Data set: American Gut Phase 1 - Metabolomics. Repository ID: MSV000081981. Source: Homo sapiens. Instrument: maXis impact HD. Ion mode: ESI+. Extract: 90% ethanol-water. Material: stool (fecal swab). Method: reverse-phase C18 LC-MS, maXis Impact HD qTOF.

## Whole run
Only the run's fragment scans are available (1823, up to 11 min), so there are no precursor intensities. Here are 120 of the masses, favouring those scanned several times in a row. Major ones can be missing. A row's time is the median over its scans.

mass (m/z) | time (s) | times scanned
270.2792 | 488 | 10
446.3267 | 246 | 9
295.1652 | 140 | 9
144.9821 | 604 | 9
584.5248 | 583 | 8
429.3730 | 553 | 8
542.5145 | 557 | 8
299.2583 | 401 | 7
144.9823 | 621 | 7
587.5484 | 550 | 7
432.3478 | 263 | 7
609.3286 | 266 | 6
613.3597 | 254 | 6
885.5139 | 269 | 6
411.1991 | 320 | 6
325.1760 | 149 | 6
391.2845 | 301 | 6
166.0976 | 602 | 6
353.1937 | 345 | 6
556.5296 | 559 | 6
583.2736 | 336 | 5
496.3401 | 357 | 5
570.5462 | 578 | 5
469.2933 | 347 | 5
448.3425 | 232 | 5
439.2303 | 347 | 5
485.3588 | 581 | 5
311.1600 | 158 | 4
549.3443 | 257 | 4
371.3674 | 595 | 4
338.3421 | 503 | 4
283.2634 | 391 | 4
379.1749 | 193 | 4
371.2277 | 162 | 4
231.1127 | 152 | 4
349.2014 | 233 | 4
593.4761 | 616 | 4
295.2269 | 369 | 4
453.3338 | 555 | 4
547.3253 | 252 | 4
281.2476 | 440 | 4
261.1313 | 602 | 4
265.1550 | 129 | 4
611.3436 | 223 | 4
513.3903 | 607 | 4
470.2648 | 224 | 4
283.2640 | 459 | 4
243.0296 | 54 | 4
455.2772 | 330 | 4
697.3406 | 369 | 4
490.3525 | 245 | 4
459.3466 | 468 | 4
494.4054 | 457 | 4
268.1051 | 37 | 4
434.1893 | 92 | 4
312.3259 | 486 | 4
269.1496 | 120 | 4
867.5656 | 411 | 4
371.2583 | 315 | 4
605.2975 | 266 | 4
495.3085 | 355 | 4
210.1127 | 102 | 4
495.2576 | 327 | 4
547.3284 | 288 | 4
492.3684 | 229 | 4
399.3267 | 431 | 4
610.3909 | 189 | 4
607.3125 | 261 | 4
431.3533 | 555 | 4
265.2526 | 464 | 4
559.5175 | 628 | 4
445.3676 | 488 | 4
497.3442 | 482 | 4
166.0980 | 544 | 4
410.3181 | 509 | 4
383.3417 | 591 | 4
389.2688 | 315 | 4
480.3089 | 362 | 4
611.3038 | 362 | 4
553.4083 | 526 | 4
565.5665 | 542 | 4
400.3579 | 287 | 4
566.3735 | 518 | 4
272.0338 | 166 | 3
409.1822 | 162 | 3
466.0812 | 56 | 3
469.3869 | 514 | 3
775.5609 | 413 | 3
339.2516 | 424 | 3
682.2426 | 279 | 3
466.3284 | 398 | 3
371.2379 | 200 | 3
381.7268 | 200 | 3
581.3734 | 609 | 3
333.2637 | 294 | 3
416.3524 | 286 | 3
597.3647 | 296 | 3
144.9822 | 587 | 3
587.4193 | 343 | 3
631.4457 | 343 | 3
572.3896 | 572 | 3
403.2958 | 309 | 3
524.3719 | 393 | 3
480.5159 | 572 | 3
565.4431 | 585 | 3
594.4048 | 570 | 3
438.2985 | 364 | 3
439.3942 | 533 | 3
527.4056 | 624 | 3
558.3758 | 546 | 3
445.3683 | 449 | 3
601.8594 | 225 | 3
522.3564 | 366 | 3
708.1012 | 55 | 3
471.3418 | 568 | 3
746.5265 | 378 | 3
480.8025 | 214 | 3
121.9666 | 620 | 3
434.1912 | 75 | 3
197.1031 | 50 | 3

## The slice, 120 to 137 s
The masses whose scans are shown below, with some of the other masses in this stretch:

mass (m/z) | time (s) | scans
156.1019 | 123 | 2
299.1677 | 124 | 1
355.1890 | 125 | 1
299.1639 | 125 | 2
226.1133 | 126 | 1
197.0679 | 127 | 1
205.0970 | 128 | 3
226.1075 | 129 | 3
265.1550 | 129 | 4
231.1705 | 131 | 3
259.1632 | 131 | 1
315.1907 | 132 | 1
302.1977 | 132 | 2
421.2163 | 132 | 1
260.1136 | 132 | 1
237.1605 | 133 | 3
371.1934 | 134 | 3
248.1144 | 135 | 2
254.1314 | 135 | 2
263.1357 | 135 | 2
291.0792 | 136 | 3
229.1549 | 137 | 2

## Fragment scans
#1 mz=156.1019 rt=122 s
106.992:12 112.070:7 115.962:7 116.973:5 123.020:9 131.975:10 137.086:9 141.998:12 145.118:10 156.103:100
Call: Ion formula probably C8H14NO2+.

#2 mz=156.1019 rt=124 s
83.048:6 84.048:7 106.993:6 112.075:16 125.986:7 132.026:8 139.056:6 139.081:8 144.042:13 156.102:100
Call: Ion formula probably C8H14NO2+.

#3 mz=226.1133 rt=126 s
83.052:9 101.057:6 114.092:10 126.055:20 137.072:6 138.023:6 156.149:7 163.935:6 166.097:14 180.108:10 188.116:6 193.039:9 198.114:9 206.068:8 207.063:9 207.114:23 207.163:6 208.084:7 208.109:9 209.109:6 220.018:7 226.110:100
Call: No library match. Formula: undetermined. Mass differences fit CH2O2 to 180.108.

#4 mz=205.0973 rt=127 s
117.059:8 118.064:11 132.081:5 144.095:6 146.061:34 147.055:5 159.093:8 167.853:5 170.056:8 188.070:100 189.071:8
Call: The ion is C11H13N2O2+. A better scan would help confirm this.

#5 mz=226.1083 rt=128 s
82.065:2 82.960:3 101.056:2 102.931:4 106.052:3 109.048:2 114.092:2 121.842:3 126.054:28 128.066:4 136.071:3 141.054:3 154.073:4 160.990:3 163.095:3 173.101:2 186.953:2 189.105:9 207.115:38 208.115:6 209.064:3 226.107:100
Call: Ion formula probably C11H16NO4+. A better scan would help confirm this.

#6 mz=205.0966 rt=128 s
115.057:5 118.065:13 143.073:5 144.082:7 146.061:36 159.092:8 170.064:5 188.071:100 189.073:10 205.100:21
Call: Fragment formulas: 188.071 C11H10NO2+, 146.061 C9H8NO+. [M+H]+ of C11H12N2O2, probably Tryptophan, NC(Cc1c[nH]c2ccccc12)C(=O)O. Estimated probability 0.82. Likely class: Indoles and derivatives.
Ranked candidates for C11H12N2O2 [M+H]+: Tryptophan, NC(Cc1c[nH]c2ccccc12)C(=O)O, p=0.82; something else, p=0.18

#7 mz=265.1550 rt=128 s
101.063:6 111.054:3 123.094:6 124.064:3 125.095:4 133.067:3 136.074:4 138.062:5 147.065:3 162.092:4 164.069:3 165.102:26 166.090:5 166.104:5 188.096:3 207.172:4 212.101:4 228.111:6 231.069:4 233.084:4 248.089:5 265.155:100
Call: The ion is C14H21N2O3+. A better scan would help confirm this.

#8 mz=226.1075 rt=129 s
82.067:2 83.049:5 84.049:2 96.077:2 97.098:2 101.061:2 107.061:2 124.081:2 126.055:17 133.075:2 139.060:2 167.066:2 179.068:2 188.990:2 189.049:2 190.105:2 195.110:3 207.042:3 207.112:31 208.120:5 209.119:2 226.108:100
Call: Ion formula probably C11H16NO4+. A better scan would help confirm this.

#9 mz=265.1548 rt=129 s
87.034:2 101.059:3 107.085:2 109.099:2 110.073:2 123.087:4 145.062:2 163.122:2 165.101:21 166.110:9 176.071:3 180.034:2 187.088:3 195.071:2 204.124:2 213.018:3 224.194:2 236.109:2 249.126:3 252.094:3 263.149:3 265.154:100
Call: Fragments: 176.071 C10H10NO2+, 163.122 C10H15N2+, 107.085 C8H11+, 101.059 C5H9O2+. Ion formula probably C14H21N2O3+.

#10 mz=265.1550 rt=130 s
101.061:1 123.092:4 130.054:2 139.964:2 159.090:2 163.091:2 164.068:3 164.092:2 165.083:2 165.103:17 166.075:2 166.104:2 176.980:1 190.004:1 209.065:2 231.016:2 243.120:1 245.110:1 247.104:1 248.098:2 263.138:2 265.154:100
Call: Peaks explained: 165.103 C9H13N2O+, 123.092 C7H11N2+. Ion C14H21N2O3+, likely [M+H]+ of C14H20N2O3; structure open. Estimated probability 0.70.

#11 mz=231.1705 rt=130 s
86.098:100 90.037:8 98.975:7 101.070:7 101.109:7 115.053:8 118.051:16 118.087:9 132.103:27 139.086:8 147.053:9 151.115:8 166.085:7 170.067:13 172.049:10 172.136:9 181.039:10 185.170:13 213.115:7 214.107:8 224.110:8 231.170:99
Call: Peaks explained: 118.087 C5H12NO2+, 118.051 C4H8NO3+, 101.070 C4H9N2O+. Ion C11H23N2O3+, likely [M+H]+ of C11H22N2O3; structure open.

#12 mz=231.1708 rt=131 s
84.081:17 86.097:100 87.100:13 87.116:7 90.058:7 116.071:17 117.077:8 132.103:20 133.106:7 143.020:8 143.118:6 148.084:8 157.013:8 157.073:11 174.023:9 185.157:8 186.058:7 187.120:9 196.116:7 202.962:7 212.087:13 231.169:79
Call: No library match. Formula: undetermined. Low-mass fragments fit 143.118 C7H15N2O+, 87.116 C6H15+, 84.081 C5H10N+. Often a marker: 84.081 (lysine or pipecolate immonium); isomers are possible.

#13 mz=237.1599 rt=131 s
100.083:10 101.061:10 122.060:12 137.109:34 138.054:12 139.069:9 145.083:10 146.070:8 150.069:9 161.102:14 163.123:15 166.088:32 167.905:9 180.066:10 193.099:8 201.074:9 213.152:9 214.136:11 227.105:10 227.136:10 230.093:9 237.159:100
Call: Ion formula probably C13H21N2O2+. A better scan would help confirm this.

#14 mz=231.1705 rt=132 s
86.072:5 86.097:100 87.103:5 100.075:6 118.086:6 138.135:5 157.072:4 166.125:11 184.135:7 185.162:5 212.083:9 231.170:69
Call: Fragments: 118.086 C5H12NO2+, 100.075 C5H10NO+, 86.097 C5H12N+. Ion C11H23N2O3+, likely [M+H]+ of C11H22N2O3; structure open. Estimated probability 0.91. Likely class: Carboxylic acids and derivatives.
Ranked candidates for C11H22N2O3 [M+H]+: Leucylvaline, CC(C)CC(N)C(=O)NC(C(=O)O)C(C)C, p=0.10; H-Ile-Val-OH, CCC(C)C(N)C(=O)NC(C(=O)O)C(C)C, p=0.09; something else, p=0.81

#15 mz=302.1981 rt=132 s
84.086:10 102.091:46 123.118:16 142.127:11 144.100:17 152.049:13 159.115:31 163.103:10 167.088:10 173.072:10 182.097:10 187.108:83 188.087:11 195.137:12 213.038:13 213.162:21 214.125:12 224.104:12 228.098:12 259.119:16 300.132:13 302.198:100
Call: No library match. Formula: undetermined. Low-mass fragments fit 102.091 C5H12NO+.

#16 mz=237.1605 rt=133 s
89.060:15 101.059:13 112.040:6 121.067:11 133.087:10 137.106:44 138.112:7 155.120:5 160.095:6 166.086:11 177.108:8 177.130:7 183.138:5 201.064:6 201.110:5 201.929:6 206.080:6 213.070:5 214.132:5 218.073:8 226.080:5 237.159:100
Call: Ion formula probably C13H21N2O2+. A better scan would help confirm this.

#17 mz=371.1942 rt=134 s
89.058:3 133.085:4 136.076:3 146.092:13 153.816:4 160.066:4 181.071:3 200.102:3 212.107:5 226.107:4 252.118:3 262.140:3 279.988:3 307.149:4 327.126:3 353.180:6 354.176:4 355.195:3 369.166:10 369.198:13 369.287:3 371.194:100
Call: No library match. Formula: undetermined. Low-mass fragments fit 146.092 C5H12N3O2+, 136.076 C8H10NO+. Often a marker: 136.076 (tyrosine immonium); isomers are possible.

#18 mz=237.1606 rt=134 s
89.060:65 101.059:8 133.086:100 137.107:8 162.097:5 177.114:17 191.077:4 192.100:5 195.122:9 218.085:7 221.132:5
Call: Ion formula probably C13H21N2O2+. A better scan would help confirm this.

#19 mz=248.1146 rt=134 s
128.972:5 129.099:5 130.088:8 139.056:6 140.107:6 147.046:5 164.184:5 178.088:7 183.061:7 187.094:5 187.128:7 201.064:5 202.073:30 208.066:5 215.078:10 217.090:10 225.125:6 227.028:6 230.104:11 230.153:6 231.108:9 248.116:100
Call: The ion is C11H14N5O2+. A better scan would help confirm this.

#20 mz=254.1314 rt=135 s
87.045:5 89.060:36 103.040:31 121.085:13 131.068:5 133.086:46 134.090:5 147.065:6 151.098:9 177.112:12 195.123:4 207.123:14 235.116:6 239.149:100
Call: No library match. Formula: undetermined.

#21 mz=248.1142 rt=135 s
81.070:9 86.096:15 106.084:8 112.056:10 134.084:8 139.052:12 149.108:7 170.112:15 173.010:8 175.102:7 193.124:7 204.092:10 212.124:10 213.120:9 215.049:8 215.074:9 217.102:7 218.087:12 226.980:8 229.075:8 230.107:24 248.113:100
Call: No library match. Formula: undetermined. Low-mass fragments fit 149.108 C9H13N2+, 86.096 C5H12N+, 81.070 C6H9+. Often a marker: 86.096 (leucine or isoleucine immonium); isomers are possible.

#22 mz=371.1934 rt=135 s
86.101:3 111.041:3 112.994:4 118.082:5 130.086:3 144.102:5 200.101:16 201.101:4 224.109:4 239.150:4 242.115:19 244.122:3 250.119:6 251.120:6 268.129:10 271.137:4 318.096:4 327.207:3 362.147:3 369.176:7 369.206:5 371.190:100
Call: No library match. Formula: undetermined. Low-mass fragments fit 144.102 C7H14NO2+, 130.086 C6H12NO2+.

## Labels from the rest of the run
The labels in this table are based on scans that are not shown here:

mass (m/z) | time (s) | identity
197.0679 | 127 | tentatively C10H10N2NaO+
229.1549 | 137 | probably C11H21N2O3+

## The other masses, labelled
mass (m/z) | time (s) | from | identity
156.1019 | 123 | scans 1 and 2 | tentatively C8H14NO2+
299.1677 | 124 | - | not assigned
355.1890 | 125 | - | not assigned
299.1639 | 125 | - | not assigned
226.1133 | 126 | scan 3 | not assigned
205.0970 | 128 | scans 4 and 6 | likely Tryptophan, C11H12N2O2 [M+H]+
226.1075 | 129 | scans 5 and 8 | tentatively C11H16NO4+
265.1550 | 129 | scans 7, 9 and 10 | probably C14H20N2O3 [M+H]+
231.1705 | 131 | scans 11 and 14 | probably C11H22N2O3 [M+H]+
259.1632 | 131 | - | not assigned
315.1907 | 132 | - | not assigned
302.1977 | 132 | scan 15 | not assigned
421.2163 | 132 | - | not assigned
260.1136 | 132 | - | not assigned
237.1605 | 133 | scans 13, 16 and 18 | tentatively C13H21N2O2+
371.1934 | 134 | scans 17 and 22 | not assigned
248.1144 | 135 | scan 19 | probably C11H14N5O2+
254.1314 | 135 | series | likely a PEG-type polymer or detergent, one of a series 44.026 Da apart in neutral mass
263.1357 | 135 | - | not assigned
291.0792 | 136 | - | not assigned